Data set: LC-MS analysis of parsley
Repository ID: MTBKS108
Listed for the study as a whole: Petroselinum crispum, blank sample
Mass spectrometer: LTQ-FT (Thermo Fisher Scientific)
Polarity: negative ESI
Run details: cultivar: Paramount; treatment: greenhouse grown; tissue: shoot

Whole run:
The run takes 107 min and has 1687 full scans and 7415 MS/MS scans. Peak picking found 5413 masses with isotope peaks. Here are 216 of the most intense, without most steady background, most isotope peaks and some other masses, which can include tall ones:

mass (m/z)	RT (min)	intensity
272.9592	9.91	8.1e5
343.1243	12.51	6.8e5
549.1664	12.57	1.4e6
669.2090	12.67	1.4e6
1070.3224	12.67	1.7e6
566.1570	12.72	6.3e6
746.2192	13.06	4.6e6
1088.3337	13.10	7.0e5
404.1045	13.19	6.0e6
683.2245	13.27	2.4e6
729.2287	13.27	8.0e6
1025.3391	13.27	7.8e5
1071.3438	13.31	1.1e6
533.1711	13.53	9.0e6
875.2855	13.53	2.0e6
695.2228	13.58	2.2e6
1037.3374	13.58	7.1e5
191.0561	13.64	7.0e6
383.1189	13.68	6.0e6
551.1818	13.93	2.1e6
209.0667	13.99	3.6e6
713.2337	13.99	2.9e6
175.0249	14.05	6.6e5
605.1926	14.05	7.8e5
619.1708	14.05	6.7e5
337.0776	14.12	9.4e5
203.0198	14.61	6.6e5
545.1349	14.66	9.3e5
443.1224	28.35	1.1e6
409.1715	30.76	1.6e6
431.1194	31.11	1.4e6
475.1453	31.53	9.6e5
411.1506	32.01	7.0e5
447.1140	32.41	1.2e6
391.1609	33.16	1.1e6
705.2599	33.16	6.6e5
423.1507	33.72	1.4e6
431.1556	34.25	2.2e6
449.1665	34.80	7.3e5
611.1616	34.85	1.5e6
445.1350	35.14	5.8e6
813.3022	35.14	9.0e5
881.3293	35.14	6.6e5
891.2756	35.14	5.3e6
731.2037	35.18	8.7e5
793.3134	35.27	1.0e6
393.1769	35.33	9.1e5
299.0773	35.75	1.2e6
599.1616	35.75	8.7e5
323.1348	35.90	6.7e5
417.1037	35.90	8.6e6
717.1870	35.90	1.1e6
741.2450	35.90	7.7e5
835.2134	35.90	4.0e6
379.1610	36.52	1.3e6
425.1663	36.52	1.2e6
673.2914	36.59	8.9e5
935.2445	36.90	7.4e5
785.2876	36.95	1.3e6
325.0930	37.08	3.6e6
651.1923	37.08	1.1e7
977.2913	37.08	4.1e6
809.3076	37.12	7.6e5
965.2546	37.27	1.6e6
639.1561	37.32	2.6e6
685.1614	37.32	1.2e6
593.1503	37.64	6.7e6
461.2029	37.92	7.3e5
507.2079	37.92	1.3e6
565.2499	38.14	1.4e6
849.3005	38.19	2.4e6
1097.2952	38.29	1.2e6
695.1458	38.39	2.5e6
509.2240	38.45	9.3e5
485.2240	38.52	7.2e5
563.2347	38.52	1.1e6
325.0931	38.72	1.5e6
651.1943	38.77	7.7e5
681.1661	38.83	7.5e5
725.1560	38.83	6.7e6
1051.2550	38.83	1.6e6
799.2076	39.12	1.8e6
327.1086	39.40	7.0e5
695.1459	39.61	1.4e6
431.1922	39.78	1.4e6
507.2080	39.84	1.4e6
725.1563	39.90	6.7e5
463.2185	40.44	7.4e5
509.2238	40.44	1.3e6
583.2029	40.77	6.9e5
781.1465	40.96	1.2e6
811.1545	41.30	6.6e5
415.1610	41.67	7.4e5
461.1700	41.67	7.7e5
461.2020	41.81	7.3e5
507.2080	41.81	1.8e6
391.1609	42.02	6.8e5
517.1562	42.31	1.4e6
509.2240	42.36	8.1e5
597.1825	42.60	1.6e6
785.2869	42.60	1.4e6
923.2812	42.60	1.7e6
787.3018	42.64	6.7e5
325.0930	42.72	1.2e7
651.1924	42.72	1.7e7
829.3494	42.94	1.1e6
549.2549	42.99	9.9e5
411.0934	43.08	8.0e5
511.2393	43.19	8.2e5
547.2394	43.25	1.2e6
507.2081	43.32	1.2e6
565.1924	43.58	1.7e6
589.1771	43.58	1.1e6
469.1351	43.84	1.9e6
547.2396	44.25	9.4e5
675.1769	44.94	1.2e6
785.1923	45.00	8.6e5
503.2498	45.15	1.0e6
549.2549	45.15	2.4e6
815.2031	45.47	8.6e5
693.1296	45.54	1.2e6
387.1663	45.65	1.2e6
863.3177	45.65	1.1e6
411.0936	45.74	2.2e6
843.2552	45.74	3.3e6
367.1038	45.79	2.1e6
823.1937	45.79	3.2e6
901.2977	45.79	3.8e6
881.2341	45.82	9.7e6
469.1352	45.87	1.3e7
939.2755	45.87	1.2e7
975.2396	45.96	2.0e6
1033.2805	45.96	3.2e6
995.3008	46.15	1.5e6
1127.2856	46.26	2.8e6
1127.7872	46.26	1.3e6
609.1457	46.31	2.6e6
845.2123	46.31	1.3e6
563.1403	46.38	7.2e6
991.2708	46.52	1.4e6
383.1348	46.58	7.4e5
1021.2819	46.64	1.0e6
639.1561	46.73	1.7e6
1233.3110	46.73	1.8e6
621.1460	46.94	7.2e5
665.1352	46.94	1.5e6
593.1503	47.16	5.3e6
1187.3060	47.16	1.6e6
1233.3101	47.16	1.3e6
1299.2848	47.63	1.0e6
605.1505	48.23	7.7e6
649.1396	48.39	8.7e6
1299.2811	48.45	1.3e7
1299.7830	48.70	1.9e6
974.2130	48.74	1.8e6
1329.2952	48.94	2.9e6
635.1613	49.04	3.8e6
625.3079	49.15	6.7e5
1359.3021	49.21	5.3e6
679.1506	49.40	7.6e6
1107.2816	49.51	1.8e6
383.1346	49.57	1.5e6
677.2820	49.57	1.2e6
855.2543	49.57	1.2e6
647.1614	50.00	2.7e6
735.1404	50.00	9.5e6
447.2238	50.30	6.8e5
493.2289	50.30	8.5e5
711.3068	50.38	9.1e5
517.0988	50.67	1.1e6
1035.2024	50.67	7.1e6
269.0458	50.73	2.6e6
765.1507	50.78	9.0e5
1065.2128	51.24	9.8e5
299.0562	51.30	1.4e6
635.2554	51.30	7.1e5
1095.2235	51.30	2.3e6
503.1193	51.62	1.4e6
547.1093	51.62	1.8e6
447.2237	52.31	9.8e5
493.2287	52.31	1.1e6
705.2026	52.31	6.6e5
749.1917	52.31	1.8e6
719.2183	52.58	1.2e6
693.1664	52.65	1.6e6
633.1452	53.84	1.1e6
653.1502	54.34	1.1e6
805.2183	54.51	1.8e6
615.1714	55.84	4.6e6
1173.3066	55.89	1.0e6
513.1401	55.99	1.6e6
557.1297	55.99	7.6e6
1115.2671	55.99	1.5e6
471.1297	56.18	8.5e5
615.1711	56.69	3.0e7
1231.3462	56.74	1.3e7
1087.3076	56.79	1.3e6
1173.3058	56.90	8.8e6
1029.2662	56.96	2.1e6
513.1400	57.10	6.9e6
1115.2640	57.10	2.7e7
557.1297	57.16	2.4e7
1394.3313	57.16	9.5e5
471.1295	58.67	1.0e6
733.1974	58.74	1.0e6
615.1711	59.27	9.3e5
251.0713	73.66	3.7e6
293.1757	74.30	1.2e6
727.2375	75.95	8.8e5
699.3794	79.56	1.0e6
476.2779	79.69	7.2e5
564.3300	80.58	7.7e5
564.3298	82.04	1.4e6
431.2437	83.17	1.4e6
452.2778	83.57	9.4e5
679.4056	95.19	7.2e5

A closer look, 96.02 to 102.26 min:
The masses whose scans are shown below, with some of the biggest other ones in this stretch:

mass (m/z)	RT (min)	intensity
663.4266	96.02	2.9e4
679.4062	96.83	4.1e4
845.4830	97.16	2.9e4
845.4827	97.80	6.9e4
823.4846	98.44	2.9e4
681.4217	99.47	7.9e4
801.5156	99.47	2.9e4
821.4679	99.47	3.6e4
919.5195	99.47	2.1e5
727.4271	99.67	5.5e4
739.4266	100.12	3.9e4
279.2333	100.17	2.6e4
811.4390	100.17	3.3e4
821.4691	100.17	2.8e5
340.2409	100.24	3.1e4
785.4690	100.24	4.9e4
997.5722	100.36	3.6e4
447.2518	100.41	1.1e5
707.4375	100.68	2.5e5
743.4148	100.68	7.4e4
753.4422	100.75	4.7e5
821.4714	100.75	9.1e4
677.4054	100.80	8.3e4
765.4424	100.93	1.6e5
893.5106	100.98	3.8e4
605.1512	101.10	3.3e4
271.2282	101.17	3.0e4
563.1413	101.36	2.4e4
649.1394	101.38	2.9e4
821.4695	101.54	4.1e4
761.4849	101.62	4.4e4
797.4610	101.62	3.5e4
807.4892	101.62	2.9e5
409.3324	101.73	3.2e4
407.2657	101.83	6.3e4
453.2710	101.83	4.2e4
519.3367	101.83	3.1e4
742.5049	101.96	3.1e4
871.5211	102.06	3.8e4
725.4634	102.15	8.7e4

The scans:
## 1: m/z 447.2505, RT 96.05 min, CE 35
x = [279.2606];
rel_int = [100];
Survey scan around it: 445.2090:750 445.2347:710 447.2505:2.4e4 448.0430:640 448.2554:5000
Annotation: Ion formula probably C22H40O7P-. A better scan would help confirm this. Some main peaks are unassigned, so the spectrum may be mixed.

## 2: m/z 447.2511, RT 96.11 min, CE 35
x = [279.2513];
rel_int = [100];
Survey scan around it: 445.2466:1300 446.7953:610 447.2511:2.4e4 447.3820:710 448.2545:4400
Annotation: Ion formula probably C22H40O7P-. A better scan would help confirm this. Some main peaks are unassigned, so the spectrum may be mixed.

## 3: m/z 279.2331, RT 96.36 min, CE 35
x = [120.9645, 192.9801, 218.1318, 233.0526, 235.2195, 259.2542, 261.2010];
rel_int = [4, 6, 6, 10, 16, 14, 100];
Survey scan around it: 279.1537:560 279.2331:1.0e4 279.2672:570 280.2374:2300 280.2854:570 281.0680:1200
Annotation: Ion formula probably C18H31O2-. A better scan would help confirm this. Some main peaks are unassigned, so the spectrum may be mixed.

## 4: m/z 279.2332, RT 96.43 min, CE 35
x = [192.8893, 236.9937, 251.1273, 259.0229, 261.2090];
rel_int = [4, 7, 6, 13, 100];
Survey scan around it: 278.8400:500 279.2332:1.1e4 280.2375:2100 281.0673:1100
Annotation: Ion formula probably C18H31O2-. A better scan would help confirm this. Some main peaks are unassigned, so the spectrum may be mixed.

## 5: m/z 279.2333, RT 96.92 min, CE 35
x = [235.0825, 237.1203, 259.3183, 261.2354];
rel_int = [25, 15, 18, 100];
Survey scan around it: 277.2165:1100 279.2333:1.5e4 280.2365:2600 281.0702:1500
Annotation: Ion formula probably C18H31O2-. A better scan would help confirm this. Some main peaks are unassigned, so the spectrum may be mixed.

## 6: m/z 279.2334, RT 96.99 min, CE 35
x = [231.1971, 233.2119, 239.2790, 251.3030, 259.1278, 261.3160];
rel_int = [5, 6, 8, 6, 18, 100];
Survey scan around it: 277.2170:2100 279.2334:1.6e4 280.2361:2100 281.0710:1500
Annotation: Ion formula probably C18H31O2-. A better scan would help confirm this. Some main peaks are unassigned, so the spectrum may be mixed.

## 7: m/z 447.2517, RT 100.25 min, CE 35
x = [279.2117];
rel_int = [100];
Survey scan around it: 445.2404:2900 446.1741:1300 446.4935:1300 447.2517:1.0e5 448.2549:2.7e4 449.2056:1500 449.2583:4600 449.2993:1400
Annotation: Ion formula probably C22H40O7P-. A better scan would help confirm this.
Annotated peaks:
  279.2117 = C21H27-
Chance of each structure for C22H41O7P [M-H]-:
  CCCCCC=CCC=CCCCCCCCC(=O)OCC(O)COP(=O)(O)OC, p=0.22
  not listed, p=0.78

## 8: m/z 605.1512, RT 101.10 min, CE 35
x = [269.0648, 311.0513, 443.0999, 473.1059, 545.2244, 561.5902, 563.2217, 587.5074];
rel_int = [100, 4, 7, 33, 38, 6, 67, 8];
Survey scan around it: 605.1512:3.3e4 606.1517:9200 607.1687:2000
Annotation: Ion formula C28H29O15-; adduct and structure open. A better scan would help confirm this.

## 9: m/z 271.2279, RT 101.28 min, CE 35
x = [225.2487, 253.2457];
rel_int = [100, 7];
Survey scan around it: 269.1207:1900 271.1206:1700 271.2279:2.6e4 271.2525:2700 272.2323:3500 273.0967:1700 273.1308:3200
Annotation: Ion formula probably C16H31O3-. Some main peaks are unassigned, so the spectrum may be mixed.

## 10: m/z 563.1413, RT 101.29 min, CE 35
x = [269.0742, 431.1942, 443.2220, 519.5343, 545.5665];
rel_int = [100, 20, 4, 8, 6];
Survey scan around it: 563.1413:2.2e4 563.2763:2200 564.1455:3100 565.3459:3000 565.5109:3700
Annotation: Ion formula C26H27O14-; adduct and structure open. A better scan would help confirm this. Some main peaks are unassigned, so the spectrum may be mixed.

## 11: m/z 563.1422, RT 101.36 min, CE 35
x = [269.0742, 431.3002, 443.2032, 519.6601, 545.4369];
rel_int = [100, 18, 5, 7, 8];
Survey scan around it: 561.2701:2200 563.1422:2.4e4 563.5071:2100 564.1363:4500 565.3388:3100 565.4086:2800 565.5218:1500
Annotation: Ion formula C26H27O14-; adduct and structure open. A better scan would help confirm this. Some main peaks are unassigned, so the spectrum may be mixed.

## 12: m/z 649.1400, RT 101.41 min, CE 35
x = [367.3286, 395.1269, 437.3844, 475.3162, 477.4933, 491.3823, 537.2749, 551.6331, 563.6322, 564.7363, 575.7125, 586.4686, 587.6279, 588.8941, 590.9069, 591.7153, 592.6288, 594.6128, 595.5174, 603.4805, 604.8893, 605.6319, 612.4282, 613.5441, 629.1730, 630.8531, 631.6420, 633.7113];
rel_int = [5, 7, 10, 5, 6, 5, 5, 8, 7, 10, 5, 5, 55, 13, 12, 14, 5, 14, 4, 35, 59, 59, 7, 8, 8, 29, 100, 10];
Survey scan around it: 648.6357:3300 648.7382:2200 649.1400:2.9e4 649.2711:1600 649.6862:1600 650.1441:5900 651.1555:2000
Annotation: Likely inorganic or metal-containing ion.

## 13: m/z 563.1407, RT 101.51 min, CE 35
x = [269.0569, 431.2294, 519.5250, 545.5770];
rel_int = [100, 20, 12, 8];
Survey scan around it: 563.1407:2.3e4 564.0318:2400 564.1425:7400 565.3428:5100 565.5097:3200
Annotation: Ion formula C26H27O14-; adduct and structure open. A better scan would help confirm this. Some main peaks are unassigned, so the spectrum may be mixed.

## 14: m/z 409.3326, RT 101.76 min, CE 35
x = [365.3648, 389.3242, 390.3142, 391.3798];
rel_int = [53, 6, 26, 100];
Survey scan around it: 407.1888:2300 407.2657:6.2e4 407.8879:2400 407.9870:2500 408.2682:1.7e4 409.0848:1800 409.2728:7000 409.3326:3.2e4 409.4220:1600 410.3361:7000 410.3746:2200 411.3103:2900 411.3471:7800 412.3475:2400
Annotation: Ion formula probably C25H45O4-. A better scan would help confirm this. Some main peaks are unassigned, so the spectrum may be mixed.

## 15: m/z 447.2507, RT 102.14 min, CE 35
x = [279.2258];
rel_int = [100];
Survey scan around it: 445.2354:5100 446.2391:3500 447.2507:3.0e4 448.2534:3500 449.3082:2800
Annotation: Ion formula probably C22H40O7P-. A better scan would help confirm this.
Chance of each structure for C22H41O7P [M-H]-:
  CCCCCC=CCC=CCCCCCCCC(=O)OCC(O)COP(=O)(O)OC, p=0.17
  not listed, p=0.83

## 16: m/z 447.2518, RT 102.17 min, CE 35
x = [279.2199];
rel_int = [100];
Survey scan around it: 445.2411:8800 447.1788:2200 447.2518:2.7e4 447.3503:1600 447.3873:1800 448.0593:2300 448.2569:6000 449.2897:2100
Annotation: Ion formula probably C22H40O7P-. A better scan would help confirm this.

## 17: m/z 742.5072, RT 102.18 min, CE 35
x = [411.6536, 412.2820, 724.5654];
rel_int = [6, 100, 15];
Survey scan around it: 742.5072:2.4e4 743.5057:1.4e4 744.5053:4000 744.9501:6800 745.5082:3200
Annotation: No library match. Formula candidates: C47H68NO6-, score 0.09.

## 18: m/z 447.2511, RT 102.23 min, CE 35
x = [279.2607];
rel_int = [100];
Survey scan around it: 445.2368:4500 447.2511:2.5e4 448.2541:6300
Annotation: Ion formula probably C22H40O7P-. A better scan would help confirm this. Some main peaks are unassigned, so the spectrum may be mixed.

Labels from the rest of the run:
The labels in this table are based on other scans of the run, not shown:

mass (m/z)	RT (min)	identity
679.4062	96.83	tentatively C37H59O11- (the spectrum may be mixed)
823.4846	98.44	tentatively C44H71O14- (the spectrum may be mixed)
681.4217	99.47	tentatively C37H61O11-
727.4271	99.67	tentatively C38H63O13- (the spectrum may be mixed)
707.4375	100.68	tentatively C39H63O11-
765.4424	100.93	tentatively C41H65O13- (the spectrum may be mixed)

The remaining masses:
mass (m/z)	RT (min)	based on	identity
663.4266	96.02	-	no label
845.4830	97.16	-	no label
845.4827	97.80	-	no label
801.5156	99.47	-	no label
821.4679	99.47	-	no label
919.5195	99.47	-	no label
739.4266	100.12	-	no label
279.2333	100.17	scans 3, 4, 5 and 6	tentatively C18H31O2- (the spectrum may be mixed)
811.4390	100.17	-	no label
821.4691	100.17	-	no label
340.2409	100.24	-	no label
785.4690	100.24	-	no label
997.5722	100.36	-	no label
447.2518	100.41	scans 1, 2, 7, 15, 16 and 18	tentatively C22H40O7P- (the spectrum may be mixed)
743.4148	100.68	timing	probably [M+Cl]- of the molecule that gives 707.4375 (tentatively C39H64O11)
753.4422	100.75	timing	probably [M+HCOO]- of the molecule that gives 707.4375 (tentatively C39H64O11)
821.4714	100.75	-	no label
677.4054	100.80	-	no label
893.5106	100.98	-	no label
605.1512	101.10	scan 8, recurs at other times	probably C28H29O15- (perhaps background, or a peak's tail)
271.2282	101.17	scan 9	tentatively C16H31O3- (the spectrum may be mixed)
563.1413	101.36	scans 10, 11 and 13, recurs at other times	probably C26H27O14- (the spectrum may be mixed) (perhaps background, or a peak's tail)
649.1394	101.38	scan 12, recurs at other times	probably an inorganic or metal-containing ion (perhaps background, or a peak's tail)
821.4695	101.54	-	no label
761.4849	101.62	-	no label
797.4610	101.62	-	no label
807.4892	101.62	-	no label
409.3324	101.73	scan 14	tentatively C25H45O4- (the spectrum may be mixed)
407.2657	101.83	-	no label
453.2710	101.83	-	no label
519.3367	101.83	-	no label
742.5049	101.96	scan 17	no label
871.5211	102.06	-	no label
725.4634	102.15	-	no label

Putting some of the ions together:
- At 100.68 min, 3 masses probably come from one molecule, C39H64O11: 707.4375 [M-H]-, 753.4422 [M+HCOO]- and 743.4148 [M+Cl]-.